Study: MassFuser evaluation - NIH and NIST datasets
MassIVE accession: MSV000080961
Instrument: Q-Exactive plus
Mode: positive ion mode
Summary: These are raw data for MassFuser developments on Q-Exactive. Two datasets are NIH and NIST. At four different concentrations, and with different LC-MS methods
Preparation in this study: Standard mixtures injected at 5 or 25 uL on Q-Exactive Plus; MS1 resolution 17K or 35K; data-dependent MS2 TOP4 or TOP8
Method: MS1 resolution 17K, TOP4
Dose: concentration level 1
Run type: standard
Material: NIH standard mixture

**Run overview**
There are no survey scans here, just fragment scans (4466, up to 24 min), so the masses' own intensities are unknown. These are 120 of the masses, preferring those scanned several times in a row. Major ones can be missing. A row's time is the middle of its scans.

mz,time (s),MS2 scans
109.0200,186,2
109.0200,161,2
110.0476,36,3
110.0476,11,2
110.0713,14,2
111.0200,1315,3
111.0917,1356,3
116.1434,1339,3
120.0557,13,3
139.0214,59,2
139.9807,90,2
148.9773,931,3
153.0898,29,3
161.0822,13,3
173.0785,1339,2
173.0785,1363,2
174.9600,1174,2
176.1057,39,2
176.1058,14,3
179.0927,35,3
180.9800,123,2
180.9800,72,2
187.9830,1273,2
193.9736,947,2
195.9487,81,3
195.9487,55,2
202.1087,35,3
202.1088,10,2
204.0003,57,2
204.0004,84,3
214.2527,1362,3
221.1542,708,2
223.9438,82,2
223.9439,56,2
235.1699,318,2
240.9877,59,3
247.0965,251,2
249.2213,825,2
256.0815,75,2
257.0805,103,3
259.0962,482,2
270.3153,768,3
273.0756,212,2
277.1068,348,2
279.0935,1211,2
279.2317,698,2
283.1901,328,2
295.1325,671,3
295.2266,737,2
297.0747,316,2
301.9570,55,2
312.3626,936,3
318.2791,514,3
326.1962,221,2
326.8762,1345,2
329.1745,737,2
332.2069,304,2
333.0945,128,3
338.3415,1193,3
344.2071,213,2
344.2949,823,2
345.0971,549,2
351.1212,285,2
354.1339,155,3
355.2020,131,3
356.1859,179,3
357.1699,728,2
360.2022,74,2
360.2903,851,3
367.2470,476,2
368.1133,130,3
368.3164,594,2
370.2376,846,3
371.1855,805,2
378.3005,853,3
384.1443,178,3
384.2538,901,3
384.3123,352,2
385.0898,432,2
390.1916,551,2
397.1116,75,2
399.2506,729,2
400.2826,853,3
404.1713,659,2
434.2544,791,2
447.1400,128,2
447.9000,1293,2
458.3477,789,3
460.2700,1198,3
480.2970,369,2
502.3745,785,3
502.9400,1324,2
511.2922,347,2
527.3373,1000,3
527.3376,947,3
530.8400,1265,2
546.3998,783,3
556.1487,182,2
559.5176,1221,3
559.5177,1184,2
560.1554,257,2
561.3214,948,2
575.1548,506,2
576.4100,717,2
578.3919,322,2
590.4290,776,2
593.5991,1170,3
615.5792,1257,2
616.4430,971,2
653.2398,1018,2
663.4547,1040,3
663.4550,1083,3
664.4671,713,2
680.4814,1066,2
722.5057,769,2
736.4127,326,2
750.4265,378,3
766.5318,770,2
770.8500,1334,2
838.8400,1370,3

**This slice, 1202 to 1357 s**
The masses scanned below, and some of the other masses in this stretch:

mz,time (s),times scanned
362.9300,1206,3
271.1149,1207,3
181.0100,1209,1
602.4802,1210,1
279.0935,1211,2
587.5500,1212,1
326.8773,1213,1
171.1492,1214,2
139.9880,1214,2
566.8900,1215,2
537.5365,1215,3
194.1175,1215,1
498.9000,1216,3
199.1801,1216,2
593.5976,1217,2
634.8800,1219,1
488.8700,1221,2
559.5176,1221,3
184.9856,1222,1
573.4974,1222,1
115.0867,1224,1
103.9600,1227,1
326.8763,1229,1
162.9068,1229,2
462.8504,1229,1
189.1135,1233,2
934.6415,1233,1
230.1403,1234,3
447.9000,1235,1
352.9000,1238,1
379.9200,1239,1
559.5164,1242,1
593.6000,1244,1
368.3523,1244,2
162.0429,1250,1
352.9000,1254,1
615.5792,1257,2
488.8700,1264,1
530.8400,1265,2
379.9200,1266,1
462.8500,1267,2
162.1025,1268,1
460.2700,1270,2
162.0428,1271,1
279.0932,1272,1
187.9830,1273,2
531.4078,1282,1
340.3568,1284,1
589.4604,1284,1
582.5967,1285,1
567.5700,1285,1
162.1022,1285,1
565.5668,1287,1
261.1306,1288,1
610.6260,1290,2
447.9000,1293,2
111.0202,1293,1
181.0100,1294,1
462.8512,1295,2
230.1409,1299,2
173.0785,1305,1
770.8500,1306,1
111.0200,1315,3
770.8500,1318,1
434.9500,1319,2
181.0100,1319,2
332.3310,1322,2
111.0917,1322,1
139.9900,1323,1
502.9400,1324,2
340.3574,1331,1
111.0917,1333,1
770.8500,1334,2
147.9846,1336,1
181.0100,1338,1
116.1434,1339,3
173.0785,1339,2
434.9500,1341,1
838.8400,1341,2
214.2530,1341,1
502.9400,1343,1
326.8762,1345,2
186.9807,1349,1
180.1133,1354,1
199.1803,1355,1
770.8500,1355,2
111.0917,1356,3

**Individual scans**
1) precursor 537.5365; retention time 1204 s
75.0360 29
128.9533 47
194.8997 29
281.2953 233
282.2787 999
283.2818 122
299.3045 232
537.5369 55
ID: Tentatively N-[2-(hexadecanoylamino)ethyl]hexadecanamide, CCCCCCCCCCCCCCCC(=O)NCCNC(=O)CCCCCCCCCCCCCCC or a related isomer (C34H68N2O2, [M+H]+). (p = 0.68).
Peaks:
- 281.2953 C18H37N2+
- 282.2787 C18H36NO+
- 537.5369 precursor

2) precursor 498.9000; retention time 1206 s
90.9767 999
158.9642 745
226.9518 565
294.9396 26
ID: Likely salt cluster ion. (p = 0.96)

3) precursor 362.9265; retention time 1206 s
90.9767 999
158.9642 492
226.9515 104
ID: Likely salt cluster ion. (p = 0.94)

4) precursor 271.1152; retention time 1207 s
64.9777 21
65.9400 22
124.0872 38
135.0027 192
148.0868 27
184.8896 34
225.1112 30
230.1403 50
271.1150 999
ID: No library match. No formula scored well. Fragments with one fitting formula: 148.0868 C8H10N3+, 124.0872 C6H10N3+.

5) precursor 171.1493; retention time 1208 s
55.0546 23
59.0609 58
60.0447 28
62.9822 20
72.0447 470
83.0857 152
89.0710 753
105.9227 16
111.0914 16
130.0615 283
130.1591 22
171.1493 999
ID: [M+H]+ of C9H18N2O; best candidate, uncertain: 3-Cyclohexyl-1,1-dimethylurea, CN(C)C(=O)NC1CCCCC1. (p = 0.52).
Ranked candidates for C9H18N2O [M+H]+:
- 3-Cyclohexyl-1,1-dimethylurea, CN(C)C(=O)NC1CCCCC1 52%
- other 48%
Peaks:
- 59.0609 C2H7N2+
- 72.0447 C3H6NO+
- 83.0857 C6H11+
- 89.0710 C3H9N2O+
- 171.1493 precursor

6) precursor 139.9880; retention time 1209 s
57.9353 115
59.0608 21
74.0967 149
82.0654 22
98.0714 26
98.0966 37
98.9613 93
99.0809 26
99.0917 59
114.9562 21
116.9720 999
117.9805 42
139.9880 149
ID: Probably not a sample metabolite as such: nickel adduct ion, NiC4H6N2+. (p = 0.60)

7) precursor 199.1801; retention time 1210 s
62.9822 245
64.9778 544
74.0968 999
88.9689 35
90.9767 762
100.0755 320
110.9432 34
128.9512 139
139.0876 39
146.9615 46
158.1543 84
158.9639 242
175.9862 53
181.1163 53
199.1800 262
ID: Tentative composition C11H23N2O+. This spectrum alone may not be enough to confirm it. Much of the strong signal is not assigned to this ion.

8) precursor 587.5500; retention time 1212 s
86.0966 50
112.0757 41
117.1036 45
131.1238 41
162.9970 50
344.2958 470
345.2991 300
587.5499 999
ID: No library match. No formula scored well. Fragments with one fitting formula: 112.0757 C6H10NO+, 86.0966 C5H12N+.

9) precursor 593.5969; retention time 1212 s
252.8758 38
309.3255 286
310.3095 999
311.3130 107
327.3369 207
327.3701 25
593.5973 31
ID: Likely CCCCCCCCCCCCCCCCCC(=O)NCCNC(=O)CCCCCCCCCCCCCCCCC or a close isomer (C38H76N2O2, [M+H]+). (p = 0.75).
Peaks:
- 309.3255 C20H41N2+
- 310.3095 C20H40NO+
- 327.3369 C20H43N2O+
- 593.5973 precursor

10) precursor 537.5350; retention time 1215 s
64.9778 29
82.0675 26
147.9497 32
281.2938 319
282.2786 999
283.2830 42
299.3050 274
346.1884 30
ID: Tentatively N-[2-(hexadecanoylamino)ethyl]hexadecanamide, CCCCCCCCCCCCCCCC(=O)NCCNC(=O)CCCCCCCCCCCCCCC or a related isomer (C34H68N2O2, [M+H]+). (p = 0.68).
Peaks:
- 282.2786 C18H36NO+
- 299.3050 C18H39N2O+

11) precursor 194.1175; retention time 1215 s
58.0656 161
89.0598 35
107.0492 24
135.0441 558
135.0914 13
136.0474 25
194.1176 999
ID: [M]+ of C11H16NO2; best candidate, uncertain: (4-carboxyphenyl)methyl-trimethylazanium, C[N+](C)(C)Cc1ccc(C(=O)O)cc1. (p = 0.58).
Ranked candidates for C11H16NO2 [M]+:
- (4-carboxyphenyl)methyl-trimethylazanium, C[N+](C)(C)Cc1ccc(C(=O)O)cc1 58%
- (3-carboxyphenyl)methyl-trimethylazanium, C[N+](C)(C)Cc1cccc(C(=O)O)c1 6%
- other 36%
Peaks:
- 58.0656 C3H8N+
- 107.0492 C7H7O+
- 135.0441 C8H7O2+
- 194.1176 precursor

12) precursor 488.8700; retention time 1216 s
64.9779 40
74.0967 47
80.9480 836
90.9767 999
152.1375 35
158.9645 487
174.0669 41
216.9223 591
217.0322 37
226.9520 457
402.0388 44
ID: Likely inorganic or metal-containing ion. (p = 0.80)

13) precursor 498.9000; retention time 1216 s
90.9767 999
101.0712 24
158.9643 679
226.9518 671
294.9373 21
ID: Likely salt cluster ion. (p = 0.96)

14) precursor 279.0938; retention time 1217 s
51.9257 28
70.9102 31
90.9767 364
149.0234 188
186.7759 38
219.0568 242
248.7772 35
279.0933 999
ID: Tentative composition C18H16OP+. This scan alone may not settle the call.

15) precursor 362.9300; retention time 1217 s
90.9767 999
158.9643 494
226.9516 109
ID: Likely salt cluster ion. (p = 0.97)

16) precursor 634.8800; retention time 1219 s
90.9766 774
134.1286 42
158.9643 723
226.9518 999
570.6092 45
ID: Likely salt cluster ion. (p = 0.80)

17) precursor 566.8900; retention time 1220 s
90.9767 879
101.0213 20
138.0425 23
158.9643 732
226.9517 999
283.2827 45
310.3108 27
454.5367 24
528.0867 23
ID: Likely salt cluster ion. (p = 0.80)

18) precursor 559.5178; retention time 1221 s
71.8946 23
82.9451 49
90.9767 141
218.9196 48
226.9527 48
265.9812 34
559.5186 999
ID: Likely inorganic or metal-containing ion. (p = 0.80)

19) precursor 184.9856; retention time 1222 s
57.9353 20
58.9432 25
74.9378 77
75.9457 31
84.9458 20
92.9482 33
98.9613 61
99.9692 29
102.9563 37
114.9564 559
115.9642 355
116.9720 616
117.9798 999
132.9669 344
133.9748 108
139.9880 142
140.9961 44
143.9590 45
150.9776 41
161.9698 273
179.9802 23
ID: Likely inorganic or metal-containing ion. (p = 0.80)

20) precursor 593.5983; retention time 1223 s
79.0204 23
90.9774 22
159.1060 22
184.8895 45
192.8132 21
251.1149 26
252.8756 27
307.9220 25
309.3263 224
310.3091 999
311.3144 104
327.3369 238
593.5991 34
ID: Tentative composition C38H77N2O2+. This spectrum alone may not be enough to confirm it.

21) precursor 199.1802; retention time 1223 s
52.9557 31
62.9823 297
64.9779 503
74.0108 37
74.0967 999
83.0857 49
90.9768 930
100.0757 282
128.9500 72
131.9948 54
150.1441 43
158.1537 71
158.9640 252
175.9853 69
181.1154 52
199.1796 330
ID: Tentative composition C11H23N2O+. This spectrum alone may not be enough to confirm it. Much of the strong signal is not assigned to this ion.

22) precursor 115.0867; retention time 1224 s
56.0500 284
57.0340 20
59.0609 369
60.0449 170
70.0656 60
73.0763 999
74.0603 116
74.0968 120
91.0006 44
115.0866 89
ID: Likely formula C5H10N2O ([M+H]+, ion C5H11N2O+). (p = 0.89).
Ranked candidates for C5H10N2O [M+H]+:
- N-(1-aminopropylidene)acetamide, CCC(N)=NC(C)=O 12%
- N-ethanimidoyl-N-methylacetamide, CC(=N)N(C)C(C)=O 5%
- other 83%
Peaks:
- 56.0500 C3H6N+
- 59.0609 C2H7N2+
- 60.0449 C2H6NO+
- 70.0656 C4H8N+
- 73.0763 C3H9N2+
- 74.0603 C3H8NO+
- 115.0866 precursor

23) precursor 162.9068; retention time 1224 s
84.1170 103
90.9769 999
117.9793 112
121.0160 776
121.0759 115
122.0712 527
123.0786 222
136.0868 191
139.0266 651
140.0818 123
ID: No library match. No formula scored well.

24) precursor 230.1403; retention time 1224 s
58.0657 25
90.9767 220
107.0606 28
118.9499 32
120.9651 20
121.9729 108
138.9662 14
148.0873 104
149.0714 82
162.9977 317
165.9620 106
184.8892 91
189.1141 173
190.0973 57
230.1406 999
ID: Tentative composition C12H16N5+. This spectrum alone may not be enough to confirm it.

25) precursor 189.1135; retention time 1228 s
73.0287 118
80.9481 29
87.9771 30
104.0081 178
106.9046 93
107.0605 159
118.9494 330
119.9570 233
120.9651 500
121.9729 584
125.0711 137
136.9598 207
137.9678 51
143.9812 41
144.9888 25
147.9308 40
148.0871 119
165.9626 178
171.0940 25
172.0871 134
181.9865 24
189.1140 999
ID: Tentative composition C10H13N4+. Another ion of the same compound would help confirm this. Much of the strong signal is not assigned to this ion.

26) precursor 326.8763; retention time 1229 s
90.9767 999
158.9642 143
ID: Probably not a sample metabolite as such: salt cluster ion, C2H4O4Cl2F3Na3K+. (p = 0.94)

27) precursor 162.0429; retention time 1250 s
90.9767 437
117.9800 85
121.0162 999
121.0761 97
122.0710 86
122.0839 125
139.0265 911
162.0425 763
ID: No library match. No formula scored well.

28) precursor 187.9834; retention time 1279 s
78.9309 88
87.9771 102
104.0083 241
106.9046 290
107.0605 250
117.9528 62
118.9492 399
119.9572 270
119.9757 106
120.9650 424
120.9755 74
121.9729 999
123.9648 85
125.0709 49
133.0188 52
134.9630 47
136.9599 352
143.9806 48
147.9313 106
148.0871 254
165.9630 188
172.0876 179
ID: Likely inorganic or metal-containing ion. (p = 0.80)

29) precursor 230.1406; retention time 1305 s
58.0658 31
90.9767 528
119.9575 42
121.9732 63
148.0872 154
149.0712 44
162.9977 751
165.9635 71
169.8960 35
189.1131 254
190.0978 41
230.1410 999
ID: Tentative composition C12H16N5+. This spectrum alone may not be enough to confirm it.

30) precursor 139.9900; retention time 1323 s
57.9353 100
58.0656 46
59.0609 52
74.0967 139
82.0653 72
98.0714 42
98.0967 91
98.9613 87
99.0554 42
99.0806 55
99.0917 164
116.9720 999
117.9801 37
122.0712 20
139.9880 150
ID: Probably not a sample metabolite as such: nickel adduct ion, NiC4H6N2+. (p = 0.60)

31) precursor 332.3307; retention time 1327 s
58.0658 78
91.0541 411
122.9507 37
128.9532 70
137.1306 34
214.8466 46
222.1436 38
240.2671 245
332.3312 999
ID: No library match. No formula scored well. Fragments with one fitting formula: 91.0541 C7H7+, 58.0658 C3H8N+.

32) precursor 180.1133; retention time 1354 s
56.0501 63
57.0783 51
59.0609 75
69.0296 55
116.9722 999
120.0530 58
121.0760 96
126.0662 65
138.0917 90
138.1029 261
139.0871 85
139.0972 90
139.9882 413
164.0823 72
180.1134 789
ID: Likely formula C9H13N3O ([M+H]+, ion C9H14N3O+).

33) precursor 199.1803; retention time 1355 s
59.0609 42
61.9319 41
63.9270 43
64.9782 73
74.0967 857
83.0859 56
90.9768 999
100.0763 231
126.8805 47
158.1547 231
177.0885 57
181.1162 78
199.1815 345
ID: Tentative composition C11H23N2O+. (p = 0.61).
Ranked candidates for C11H22N2O [M+H]+:
- 3-cyclohexyl-1,1-diethylurea, CCN(CC)C(=O)NC1CCCCC1 49%
- other 51%
Peaks:
- 59.0609 C2H7N2+
- 74.0967 C4H12N+
- 83.0859 C6H11+
- 100.0763 C5H10NO+
- 158.1547 C9H20NO+
- 199.1815 precursor

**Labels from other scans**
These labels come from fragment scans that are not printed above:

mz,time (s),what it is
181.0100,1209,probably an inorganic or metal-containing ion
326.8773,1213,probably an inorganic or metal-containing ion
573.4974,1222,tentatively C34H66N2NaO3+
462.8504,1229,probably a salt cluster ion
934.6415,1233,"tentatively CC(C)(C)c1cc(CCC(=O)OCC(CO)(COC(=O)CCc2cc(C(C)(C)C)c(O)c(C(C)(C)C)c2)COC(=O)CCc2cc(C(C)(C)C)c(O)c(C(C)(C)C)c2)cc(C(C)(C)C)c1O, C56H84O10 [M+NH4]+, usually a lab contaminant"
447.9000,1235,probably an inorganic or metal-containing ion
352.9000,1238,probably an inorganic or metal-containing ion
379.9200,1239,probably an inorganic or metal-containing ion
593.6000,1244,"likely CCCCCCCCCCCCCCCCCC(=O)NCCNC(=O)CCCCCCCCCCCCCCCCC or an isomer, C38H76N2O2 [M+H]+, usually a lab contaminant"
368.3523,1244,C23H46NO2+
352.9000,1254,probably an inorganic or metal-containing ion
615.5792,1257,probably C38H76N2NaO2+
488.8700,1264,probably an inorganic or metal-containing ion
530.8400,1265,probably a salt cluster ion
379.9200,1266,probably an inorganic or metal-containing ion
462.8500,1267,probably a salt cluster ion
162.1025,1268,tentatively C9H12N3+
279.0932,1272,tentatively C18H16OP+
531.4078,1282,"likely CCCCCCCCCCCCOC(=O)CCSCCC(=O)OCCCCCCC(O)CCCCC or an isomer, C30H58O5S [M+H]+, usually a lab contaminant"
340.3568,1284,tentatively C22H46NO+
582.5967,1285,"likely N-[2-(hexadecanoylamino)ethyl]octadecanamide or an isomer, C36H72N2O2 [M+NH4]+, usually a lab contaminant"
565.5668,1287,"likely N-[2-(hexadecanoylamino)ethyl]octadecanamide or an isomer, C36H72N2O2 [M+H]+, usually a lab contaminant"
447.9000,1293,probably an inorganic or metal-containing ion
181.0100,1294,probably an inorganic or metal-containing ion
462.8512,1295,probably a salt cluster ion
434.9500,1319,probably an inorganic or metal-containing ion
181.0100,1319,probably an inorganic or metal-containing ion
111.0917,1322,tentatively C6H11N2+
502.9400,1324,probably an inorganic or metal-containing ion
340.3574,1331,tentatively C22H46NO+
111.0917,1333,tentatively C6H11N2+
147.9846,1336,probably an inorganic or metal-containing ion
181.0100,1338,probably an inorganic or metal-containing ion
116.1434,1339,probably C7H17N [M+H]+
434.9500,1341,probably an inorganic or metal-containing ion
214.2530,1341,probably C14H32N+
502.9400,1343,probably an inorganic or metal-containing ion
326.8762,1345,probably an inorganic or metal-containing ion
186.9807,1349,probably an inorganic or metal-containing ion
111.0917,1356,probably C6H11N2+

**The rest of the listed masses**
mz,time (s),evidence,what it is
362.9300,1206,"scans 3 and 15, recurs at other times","probably a salt cluster ion (perhaps background, or a peak's tail)"
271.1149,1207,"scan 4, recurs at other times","no label (perhaps background, or a peak's tail)"
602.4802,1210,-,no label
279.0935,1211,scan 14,tentatively C18H16OP+
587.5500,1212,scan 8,no label
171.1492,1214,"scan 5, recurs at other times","tentatively 3-Cyclohexyl-1,1-dimethylurea, C9H18N2O [M+H]+ (perhaps background, or a peak's tail)"
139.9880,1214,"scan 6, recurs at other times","probably a nickel adduct ion (perhaps background, or a peak's tail)"
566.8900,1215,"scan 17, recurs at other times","probably a salt cluster ion (perhaps background, or a peak's tail)"
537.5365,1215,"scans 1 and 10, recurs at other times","tentatively N-[2-(hexadecanoylamino)ethyl]hexadecanamide or an isomer, C34H68N2O2 [M+H]+, usually a lab contaminant (perhaps background, or a peak's tail)"
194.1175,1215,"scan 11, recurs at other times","tentatively (4-carboxyphenyl)methyl-trimethylazanium, C11H16NO2 [M]+, usually a lab contaminant (perhaps background, or a peak's tail)"
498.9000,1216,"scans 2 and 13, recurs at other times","probably a salt cluster ion (perhaps background, or a peak's tail)"
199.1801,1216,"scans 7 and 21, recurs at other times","tentatively C11H23N2O+ (the spectrum may be mixed) (perhaps background, or a peak's tail)"
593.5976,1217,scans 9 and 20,"likely CCCCCCCCCCCCCCCCCC(=O)NCCNC(=O)CCCCCCCCCCCCCCCCC or an isomer, C38H76N2O2 [M+H]+, usually a lab contaminant"
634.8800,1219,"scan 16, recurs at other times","probably a salt cluster ion (perhaps background, or a peak's tail)"
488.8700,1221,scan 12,probably an inorganic or metal-containing ion
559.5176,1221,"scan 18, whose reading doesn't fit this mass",no label
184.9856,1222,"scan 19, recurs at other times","probably an inorganic or metal-containing ion (perhaps background, or a peak's tail)"
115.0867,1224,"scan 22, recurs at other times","probably C5H10N2O [M+H]+ (perhaps background, or a peak's tail)"
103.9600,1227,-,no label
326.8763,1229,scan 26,probably a salt cluster ion
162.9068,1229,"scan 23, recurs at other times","no label (perhaps background, or a peak's tail)"
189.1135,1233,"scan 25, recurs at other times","tentatively C10H13N4+ (the spectrum may be mixed) (perhaps background, or a peak's tail)"
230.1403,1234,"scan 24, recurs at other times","tentatively C12H16N5+ (perhaps background, or a peak's tail)"
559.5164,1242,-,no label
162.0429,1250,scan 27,no label
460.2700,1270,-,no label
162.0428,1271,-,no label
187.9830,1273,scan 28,probably an inorganic or metal-containing ion
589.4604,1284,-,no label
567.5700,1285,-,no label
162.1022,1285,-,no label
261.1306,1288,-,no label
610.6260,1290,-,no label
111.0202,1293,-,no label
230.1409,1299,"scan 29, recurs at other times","tentatively C12H16N5+ (perhaps background, or a peak's tail)"
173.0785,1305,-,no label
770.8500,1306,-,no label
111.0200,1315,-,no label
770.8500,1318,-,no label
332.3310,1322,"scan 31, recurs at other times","no label (perhaps background, or a peak's tail)"
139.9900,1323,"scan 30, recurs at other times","probably a nickel adduct ion (perhaps background, or a peak's tail)"
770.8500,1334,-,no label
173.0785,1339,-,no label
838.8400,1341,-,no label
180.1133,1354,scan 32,probably C9H13N3O [M+H]+
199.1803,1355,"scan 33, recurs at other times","tentatively C11H23N2O+ (perhaps background, or a peak's tail)"
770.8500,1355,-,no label